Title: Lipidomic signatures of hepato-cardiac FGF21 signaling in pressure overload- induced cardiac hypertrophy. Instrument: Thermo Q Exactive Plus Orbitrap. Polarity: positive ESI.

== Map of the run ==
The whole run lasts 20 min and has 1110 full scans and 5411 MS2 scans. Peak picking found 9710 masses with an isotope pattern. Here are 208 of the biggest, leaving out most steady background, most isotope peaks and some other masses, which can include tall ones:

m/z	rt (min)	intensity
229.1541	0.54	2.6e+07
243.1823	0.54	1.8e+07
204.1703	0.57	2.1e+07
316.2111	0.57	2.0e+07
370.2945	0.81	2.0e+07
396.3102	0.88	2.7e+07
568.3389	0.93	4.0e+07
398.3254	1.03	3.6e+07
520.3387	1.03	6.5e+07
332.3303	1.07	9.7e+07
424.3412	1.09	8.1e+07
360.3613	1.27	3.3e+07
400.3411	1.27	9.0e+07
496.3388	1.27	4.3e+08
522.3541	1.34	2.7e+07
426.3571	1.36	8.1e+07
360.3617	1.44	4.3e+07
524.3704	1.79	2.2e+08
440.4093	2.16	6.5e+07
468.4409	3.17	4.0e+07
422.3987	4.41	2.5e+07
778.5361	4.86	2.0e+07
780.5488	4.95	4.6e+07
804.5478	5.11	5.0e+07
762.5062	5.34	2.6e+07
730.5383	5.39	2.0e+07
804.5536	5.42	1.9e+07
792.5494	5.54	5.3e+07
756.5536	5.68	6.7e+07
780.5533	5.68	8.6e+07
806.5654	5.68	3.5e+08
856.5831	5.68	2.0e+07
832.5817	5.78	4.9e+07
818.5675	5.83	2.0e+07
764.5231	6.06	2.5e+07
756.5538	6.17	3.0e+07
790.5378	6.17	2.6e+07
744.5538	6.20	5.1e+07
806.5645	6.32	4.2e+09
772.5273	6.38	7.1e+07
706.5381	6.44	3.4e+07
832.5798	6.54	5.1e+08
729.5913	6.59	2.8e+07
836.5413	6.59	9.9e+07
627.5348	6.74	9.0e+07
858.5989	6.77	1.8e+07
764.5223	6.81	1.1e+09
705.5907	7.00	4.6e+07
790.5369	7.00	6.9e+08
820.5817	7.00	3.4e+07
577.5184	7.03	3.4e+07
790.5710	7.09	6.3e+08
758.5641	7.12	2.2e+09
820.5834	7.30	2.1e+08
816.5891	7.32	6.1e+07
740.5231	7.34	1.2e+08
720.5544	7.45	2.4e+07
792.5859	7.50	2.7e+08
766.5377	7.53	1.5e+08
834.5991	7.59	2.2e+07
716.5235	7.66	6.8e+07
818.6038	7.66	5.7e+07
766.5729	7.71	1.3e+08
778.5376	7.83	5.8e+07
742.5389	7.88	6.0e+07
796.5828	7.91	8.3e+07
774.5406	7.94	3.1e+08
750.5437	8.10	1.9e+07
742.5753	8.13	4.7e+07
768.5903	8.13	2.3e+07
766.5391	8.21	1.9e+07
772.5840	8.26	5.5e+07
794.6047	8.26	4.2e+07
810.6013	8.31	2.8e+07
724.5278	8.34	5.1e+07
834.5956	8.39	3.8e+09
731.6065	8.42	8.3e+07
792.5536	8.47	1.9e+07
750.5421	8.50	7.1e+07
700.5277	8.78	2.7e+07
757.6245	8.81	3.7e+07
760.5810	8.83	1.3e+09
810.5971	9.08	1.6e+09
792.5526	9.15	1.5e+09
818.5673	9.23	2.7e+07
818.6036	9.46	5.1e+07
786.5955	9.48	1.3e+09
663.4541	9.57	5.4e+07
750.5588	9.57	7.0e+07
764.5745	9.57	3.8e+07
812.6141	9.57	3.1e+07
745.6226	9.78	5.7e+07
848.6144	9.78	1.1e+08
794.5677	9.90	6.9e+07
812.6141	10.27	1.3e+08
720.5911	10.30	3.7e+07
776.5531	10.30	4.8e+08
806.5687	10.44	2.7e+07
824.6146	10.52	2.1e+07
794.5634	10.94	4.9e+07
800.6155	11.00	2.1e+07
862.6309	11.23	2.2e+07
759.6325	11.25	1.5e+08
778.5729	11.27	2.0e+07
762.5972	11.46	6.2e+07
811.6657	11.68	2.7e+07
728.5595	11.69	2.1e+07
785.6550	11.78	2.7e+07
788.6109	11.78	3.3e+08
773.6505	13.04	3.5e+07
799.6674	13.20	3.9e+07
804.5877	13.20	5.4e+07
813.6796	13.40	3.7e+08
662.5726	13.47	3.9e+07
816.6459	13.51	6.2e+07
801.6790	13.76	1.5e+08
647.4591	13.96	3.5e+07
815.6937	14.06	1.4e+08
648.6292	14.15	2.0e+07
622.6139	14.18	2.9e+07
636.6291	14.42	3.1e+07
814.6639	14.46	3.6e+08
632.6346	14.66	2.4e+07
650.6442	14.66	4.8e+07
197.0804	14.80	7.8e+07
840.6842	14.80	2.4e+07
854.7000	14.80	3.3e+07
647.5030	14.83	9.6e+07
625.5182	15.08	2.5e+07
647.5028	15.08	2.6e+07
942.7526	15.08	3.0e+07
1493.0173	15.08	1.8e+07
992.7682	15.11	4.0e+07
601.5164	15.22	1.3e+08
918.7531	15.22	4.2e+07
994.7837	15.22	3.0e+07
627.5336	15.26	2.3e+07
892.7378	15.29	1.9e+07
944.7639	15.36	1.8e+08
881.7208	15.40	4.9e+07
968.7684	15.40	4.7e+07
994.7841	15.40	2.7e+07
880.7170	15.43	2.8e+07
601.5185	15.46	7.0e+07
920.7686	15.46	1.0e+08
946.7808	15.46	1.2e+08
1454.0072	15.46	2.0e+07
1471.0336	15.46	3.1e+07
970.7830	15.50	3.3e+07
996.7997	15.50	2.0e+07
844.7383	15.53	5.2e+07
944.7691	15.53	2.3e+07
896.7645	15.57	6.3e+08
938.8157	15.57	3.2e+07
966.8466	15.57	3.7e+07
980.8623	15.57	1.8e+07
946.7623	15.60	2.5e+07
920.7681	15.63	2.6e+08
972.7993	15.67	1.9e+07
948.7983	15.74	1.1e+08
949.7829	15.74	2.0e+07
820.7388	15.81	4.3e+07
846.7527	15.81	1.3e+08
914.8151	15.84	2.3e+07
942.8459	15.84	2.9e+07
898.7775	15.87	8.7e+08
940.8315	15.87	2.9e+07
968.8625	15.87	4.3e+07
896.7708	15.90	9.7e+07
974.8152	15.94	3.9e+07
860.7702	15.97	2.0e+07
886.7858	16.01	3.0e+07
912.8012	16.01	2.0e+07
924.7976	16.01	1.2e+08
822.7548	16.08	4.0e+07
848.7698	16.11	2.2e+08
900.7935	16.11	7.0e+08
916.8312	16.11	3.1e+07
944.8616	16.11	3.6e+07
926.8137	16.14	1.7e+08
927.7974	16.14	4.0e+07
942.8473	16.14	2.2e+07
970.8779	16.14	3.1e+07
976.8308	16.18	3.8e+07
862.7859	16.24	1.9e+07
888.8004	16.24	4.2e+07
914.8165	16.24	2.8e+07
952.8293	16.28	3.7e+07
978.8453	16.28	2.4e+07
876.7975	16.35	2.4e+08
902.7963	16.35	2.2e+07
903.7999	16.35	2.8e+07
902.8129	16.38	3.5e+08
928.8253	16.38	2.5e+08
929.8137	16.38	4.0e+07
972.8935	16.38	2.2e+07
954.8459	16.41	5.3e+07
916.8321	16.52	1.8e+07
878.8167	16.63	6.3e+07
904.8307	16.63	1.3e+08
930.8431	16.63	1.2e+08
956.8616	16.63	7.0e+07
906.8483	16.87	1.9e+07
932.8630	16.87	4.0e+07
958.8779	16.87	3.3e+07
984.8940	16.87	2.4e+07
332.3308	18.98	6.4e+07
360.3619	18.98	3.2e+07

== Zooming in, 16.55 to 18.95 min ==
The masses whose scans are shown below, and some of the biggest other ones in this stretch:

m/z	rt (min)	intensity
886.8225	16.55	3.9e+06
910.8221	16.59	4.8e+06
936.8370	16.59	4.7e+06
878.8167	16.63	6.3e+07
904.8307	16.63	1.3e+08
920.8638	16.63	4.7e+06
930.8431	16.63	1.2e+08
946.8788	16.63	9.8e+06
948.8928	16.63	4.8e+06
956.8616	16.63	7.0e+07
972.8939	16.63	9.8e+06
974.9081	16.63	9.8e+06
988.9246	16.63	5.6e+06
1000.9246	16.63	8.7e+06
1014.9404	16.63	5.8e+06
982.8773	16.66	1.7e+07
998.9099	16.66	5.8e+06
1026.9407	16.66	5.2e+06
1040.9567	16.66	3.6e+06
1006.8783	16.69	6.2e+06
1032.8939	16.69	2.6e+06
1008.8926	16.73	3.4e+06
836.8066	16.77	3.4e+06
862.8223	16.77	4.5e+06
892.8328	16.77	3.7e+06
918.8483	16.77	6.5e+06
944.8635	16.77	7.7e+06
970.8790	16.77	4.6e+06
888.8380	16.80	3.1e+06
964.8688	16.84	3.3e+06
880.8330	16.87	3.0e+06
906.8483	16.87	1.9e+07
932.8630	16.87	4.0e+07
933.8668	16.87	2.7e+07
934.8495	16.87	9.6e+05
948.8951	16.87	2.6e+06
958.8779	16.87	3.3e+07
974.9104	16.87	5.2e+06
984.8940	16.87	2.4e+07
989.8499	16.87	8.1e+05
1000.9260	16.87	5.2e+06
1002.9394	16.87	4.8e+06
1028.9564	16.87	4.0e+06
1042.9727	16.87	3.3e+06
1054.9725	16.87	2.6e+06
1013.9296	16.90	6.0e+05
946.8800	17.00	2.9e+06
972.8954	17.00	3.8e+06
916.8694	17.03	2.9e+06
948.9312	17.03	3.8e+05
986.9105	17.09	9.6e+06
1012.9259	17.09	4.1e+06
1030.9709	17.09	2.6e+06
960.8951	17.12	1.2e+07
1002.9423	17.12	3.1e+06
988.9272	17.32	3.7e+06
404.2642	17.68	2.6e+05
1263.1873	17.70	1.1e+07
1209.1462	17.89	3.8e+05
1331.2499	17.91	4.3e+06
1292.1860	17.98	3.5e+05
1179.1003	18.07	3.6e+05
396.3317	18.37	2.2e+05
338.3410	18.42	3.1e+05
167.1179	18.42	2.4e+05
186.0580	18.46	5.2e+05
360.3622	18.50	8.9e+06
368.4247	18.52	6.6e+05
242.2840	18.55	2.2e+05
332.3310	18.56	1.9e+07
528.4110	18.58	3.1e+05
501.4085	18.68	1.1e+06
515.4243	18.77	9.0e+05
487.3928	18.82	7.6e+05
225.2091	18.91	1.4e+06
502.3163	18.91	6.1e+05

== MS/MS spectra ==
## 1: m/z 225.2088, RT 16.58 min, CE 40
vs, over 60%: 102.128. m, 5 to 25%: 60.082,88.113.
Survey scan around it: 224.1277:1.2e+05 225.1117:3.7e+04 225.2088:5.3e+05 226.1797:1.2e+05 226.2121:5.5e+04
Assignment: Low-mass fragments fit 102.128 C6H16N+, 88.113 C5H14N+, 60.082 C3H10N+. Formula: undetermined. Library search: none.

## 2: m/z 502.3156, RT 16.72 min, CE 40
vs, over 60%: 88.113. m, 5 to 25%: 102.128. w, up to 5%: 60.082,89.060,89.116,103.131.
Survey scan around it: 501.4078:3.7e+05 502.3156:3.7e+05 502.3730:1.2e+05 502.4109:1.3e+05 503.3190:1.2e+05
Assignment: Ion formula probably C29H44NO6+. This spectrum alone may not be enough to confirm it. The spectrum may be mixed.

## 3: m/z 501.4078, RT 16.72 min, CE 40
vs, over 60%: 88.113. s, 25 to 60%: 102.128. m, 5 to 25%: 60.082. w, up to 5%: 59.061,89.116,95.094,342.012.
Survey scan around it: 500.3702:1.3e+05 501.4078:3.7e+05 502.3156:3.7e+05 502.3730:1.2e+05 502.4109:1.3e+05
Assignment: Ion formula probably C24H57N2O8+. This ion alone may not settle the call.
Fragment ions: m/z 102.128 C6H16N+; m/z 88.113 C5H14N+; m/z 60.082 C3H10N+; m/z 59.061 C2H7N2+

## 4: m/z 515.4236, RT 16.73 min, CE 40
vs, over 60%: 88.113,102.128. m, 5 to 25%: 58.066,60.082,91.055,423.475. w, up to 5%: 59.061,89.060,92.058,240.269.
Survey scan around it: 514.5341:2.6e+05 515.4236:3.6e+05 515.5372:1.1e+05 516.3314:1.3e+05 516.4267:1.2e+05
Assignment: Low-mass fragments fit 102.128 C6H16N+, 91.055 C7H7+, 88.113 C5H14N+, 60.082 C3H10N+, 58.066 C3H8N+. Formula candidates: C29H59N2O3S+ 0.37. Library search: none.

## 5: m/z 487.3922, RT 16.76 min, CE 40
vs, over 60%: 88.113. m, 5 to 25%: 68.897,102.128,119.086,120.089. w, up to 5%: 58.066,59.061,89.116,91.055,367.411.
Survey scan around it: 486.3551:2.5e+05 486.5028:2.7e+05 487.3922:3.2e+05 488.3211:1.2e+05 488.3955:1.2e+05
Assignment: Low-mass fragments fit 119.086 C9H11+, 102.128 C6H16N+, 88.113 C5H14N+. Formula candidates: C27H55N2O3S+ 0.33. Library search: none.

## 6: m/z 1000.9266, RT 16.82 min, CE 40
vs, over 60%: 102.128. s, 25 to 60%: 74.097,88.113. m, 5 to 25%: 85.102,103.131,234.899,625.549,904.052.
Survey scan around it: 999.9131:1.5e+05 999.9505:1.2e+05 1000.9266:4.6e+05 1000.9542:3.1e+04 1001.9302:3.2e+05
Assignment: Ion formula probably C64H122NO6+.
Fragment ions: m/z 85.102 C6H13+

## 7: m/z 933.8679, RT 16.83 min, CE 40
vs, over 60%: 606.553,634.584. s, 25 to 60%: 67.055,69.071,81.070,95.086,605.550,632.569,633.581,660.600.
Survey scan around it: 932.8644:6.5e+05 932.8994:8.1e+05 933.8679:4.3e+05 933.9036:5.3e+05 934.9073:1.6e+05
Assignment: The ion is C59H114NO6+. What was isolated is the M+1 isotope of that ion. The spectrum may be mixed.

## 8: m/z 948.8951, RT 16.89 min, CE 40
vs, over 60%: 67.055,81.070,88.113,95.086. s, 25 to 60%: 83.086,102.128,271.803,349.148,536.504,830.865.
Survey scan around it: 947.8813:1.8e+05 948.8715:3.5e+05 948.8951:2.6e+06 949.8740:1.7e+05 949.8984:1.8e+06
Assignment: Ion formula probably C60H118NO6+. A better scan would help confirm this.
Fragment ions: m/z 536.504 C34H66NO3+; m/z 102.128 C6H16N+; m/z 95.086 C7H11+; m/z 88.113 C5H14N+; m/z 83.086 C6H11+; m/z 81.070 C6H9+; m/z 67.055 C5H7+

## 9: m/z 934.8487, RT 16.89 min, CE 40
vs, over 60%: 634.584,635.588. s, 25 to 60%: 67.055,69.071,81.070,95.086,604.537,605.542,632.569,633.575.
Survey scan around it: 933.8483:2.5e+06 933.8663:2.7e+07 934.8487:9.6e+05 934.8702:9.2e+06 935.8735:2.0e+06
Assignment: Low-mass fragments fit 95.086 C7H11+, 81.070 C6H9+, 69.071 C5H9+, 67.055 C5H7+. Formula: undetermined. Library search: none. The spectrum may be mixed.

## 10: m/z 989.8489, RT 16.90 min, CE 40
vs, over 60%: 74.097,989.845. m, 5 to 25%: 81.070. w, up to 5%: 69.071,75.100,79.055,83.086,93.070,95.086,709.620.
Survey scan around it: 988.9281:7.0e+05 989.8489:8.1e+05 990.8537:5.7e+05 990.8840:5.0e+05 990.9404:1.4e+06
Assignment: Low-mass fragments fit 95.086 C7H11+, 81.070 C6H9+, 74.097 C4H12N+, 69.071 C5H9+. Formula: undetermined. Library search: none.

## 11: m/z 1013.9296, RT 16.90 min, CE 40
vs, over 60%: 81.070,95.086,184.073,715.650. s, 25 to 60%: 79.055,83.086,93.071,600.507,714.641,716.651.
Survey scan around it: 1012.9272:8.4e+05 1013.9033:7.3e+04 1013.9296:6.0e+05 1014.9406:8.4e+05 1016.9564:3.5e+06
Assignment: Low-mass fragments fit 95.086 C7H11+, 93.071 C7H9+, 83.086 C6H11+, 81.070 C6H9+, 79.055 C6H7+. Formula: undetermined. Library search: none.

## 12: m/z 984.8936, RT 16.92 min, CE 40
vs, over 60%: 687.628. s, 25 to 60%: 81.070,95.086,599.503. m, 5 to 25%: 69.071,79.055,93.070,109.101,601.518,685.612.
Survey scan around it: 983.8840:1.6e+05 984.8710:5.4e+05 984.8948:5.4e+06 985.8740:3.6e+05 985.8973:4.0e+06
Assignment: Level 3: TG 60:4 | C63H114O6 | [M+NH4]+.
Fragment ions: m/z 687.628 C45H83O4+; m/z 685.612 C45H81O4+; m/z 601.518 C39H69O4+; m/z 599.503 C39H67O4+; m/z 109.101 C8H13+; m/z 95.086 C7H11+; m/z 93.070 C7H9+; m/z 81.070 C6H9+; m/z 79.055 C6H7+; m/z 69.071 C5H9+

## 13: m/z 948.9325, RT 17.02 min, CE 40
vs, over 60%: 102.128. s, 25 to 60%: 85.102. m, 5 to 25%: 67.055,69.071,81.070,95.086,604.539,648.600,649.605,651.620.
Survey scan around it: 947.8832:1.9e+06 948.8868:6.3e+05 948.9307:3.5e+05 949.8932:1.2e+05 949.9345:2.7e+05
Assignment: Low-mass fragments fit 102.128 C6H16N+, 95.086 C7H11+, 85.102 C6H13+, 81.070 C6H9+, 69.071 C5H9+, 67.055 C5H7+. Formula: undetermined. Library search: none. The spectrum may be mixed.

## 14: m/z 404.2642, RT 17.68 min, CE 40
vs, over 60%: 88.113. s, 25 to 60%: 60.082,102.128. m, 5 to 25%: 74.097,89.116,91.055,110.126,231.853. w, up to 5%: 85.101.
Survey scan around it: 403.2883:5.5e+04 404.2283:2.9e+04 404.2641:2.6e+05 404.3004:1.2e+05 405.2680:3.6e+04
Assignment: Formula candidates: C20H38NO7+ 0.83. Assuming C20H38NO7+: fragments: 91.055 C7H7+, 85.101 C6H13+. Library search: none.

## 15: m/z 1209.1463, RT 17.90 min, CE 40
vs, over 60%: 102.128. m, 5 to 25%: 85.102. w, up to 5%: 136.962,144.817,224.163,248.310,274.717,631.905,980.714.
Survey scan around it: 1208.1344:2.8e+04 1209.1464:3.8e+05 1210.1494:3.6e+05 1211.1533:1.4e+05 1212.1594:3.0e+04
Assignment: Low-mass fragments fit 102.128 C6H16N+, 85.102 C6H13+. Formula: undetermined. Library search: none.

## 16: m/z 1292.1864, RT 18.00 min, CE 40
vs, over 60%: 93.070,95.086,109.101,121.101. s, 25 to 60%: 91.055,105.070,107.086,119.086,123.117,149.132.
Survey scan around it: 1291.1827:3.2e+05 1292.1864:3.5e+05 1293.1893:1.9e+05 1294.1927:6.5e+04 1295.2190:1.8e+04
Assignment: Low-mass fragments fit 149.132 C11H17+, 123.117 C9H15+, 121.101 C9H13+, 119.086 C9H11+, 109.101 C8H13+, 107.086 C8H11+, 105.070 C8H9+, 95.086 C7H11+, 93.070 C7H9+, 91.055 C7H7+. Commonly read as 91.055 (benzyl or tropylium), though other structures fit. Formula: undetermined. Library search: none.

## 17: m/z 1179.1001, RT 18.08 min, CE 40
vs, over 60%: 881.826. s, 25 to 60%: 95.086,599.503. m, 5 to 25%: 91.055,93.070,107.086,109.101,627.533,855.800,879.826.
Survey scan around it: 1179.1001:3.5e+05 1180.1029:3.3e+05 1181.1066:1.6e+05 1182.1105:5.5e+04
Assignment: Low-mass fragments fit 109.101 C8H13+, 107.086 C8H11+, 95.086 C7H11+, 93.070 C7H9+, 91.055 C7H7+. Formula: undetermined. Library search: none.

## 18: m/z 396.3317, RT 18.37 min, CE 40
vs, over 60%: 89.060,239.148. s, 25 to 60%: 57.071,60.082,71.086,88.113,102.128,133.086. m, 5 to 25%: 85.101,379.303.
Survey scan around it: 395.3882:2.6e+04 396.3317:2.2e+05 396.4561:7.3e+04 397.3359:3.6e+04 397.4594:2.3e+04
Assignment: The ion is C20H46NO6+.
Fragment ions: m/z 133.086 C6H13O3+; m/z 89.060 C4H9O2+; m/z 85.101 C6H13+; m/z 71.086 C5H11+; m/z 57.071 C4H9+

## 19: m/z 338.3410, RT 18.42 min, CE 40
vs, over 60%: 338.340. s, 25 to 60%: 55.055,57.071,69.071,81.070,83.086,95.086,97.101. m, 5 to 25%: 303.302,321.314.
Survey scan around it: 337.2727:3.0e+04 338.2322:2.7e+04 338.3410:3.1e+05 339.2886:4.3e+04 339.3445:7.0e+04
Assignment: [M+H]+ of C22H43NO. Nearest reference: FA 22:1 amide; the fit is partial. Double-bond position and branching are not determined.
Fragment ions: m/z 338.340 C22H44NO+ precursor; m/z 97.101 C7H13+; m/z 95.086 C7H11+; m/z 83.086 C6H11+; m/z 81.070 C6H9+; m/z 69.071 C5H9+; m/z 57.071 C4H9+; m/z 55.055 C4H7+

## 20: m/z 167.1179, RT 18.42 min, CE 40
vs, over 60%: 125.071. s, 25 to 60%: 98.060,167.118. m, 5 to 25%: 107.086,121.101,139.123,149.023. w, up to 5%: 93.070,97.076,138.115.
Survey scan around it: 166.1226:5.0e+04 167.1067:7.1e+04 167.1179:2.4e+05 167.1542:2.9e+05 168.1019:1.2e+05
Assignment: The ion is C9H15N2O+.
Fragment ions: m/z 167.118 C9H15N2O+ precursor; m/z 139.123 C8H15N2+; m/z 125.071 C6H9N2O+; m/z 107.086 C8H11+; m/z 98.060 C5H8NO+; m/z 97.076 C5H9N2+

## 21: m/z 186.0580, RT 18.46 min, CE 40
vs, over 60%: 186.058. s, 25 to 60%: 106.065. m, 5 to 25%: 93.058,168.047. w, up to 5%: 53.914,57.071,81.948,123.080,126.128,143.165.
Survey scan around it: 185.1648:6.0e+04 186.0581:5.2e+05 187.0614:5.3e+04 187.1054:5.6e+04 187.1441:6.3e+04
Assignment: C8H12NO2S+; most likely C8H11NO2S as [M+H]+. No structure assigned.
Fragment ions: m/z 186.058 C8H12NO2S+ precursor; m/z 168.047 C8H10NOS+; m/z 123.080 C8H11O+; m/z 106.065 C7H8N+; m/z 93.058 C6H7N+•; m/z 57.071 C4H9+

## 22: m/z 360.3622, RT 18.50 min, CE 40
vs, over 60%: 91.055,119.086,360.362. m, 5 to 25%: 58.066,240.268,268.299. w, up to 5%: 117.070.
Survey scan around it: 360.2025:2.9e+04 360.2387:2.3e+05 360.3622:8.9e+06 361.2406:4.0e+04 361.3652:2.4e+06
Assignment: C25H46N+; most likely C25H46N as [M]+. No structure assigned. Class: Benzene and substituted derivatives.
Fragment ions: m/z 360.362 C25H46N+ precursor; m/z 268.299 C18H38N+; m/z 240.268 C16H34N+; m/z 119.086 C9H11+; m/z 117.070 C9H9+; m/z 91.055 C7H7+; m/z 58.066 C3H8N+
Ranked candidates for C25H46N [M]+: (4-ethylphenyl)methyl-dimethyl-tetradecylazanium, CCCCCCCCCCCCCC[N+](C)(C)Cc1ccc(CC)cc1 (0.49); Cetalkonium, CCCCCCCCCCCCCCCC[N+](C)(C)Cc1ccccc1 (0.13); something else (0.38)

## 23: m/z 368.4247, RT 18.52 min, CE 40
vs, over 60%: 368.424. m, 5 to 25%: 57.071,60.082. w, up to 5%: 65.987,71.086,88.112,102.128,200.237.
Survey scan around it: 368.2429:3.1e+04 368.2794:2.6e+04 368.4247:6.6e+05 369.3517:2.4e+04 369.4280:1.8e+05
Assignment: The ion is C25H54N+. Class: Organonitrogen compounds.
Fragment ions: m/z 368.424 C25H54N+ precursor; m/z 200.237 C13H30N+; m/z 102.128 C6H16N+; m/z 88.112 C5H14N+; m/z 71.086 C5H11+; m/z 60.082 C3H10N+; m/z 57.071 C4H9+

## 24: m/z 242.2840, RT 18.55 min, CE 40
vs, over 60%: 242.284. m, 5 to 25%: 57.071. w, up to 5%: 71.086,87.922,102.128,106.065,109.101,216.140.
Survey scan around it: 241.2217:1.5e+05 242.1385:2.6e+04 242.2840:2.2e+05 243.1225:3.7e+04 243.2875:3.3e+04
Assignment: The ion is C16H36N+.
Fragment ions: m/z 242.284 C16H36N+ precursor; m/z 102.128 C6H16N+; m/z 71.086 C5H11+; m/z 57.071 C4H9+

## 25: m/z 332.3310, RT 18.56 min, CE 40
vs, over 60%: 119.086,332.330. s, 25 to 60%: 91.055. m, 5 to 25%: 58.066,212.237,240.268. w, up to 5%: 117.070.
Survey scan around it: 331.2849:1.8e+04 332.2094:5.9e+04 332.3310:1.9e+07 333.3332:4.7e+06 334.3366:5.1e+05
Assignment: Ion formula probably C23H42N+.
Fragment ions: m/z 332.330 C23H42N+ precursor; m/z 240.268 C16H34N+; m/z 212.237 C14H30N+; m/z 119.086 C9H11+; m/z 117.070 C9H9+; m/z 91.055 C7H7+; m/z 58.066 C3H8N+
Ranked candidates for C23H42N [M]+: dodecyl-[(4-ethylphenyl)methyl]-dimethylazanium, CCCCCCCCCCCC[N+](C)(C)Cc1ccc(CC)cc1 (0.27); Benzyl-dimethyl-tetradecylammonium, CCCCCCCCCCCCCC[N+](C)(C)Cc1ccccc1 (0.08); dodecyl-dimethyl-(1-phenylpropan-2-yl)azanium, CCCCCCCCCCCC[N+](C)(C)C(C)Cc1ccccc1 (0.06); something else (0.59)

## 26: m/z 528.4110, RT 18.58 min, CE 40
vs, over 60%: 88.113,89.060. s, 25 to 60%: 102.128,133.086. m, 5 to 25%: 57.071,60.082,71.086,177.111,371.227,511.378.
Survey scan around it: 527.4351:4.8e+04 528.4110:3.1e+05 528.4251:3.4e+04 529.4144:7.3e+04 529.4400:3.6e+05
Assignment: The ion is C26H58NO9+. Class: Organooxygen compounds.
Fragment ions: m/z 371.227 C16H35O9+; m/z 133.086 C6H13O3+; m/z 89.060 C4H9O2+; m/z 71.086 C5H11+; m/z 57.071 C4H9+

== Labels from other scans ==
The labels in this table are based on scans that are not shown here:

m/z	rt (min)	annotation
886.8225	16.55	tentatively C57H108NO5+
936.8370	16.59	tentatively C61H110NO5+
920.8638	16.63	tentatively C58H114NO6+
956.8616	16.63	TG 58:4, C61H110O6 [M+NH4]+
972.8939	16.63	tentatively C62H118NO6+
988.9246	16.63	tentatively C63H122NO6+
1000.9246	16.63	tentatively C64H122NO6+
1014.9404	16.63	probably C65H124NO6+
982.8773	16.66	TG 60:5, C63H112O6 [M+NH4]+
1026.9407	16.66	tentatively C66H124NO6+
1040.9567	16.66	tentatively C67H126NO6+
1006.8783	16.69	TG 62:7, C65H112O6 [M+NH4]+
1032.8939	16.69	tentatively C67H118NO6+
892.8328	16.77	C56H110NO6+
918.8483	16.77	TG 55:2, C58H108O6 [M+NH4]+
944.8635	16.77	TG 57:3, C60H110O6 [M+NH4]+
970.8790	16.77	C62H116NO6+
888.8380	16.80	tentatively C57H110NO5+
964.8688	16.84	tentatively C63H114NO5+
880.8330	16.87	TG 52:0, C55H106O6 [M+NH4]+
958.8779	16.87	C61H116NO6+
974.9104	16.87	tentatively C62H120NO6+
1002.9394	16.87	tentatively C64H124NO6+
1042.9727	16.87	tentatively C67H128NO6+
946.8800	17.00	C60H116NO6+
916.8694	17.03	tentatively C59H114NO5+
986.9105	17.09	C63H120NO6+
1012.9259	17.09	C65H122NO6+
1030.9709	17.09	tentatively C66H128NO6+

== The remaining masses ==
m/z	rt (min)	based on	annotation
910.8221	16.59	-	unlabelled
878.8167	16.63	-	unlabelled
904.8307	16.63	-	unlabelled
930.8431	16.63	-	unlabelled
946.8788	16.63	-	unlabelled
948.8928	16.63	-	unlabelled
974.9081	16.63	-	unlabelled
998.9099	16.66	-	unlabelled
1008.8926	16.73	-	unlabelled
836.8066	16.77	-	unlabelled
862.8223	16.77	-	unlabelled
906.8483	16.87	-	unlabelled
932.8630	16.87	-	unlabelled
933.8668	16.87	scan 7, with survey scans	probably an isotope peak of 932.8630
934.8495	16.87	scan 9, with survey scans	probably an isotope peak of 933.8479
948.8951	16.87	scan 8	tentatively C60H118NO6+
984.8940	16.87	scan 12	TG 60:4, C63H114O6 [M+NH4]+
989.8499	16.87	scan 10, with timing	probably [M+Na]+ of the molecule that gives 984.8940 (TG 60:4)
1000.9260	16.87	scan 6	tentatively C64H122NO6+
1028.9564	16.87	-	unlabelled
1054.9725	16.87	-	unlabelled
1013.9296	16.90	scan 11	unlabelled
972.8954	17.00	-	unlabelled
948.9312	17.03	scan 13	unlabelled
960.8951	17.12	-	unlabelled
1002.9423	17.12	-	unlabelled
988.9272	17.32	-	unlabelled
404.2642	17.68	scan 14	unlabelled
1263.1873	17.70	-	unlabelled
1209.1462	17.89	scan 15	unlabelled
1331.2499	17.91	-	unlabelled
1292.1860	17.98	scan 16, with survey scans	probably an isotope peak of 1291.1824
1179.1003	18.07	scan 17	unlabelled
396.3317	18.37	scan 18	C20H46NO6+
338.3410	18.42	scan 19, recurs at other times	tentatively FA 22:1 amide or an isomer, C22H43NO [M+H]+, usually a lab contaminant (perhaps background, or a peak's tail)
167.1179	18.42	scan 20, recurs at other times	C9H15N2O+ (perhaps background, or a peak's tail)
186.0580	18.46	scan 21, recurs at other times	probably C8H11NO2S [M+H]+ (perhaps background, or a peak's tail)
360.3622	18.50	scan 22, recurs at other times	probably C25H46N [M]+ (perhaps background, or a peak's tail)
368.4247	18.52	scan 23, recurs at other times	C25H54N+ (perhaps background, or a peak's tail)
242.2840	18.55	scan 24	C16H36N+
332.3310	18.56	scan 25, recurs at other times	tentatively C23H42N+ (perhaps background, or a peak's tail)
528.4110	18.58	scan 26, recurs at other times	C26H58NO9+ (perhaps background, or a peak's tail)
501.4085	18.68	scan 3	tentatively C24H57N2O8+
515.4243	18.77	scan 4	unlabelled
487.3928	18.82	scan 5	unlabelled
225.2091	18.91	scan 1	unlabelled
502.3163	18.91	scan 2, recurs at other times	tentatively C29H44NO6+ (the spectrum may be mixed) (perhaps background, or a peak's tail)

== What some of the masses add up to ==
- At 16.87 min, 2 masses probably come from one molecule, TG 60:4 (C63H114O6): 984.8940 [M+NH4]+ and 989.8499 [M+Na]+.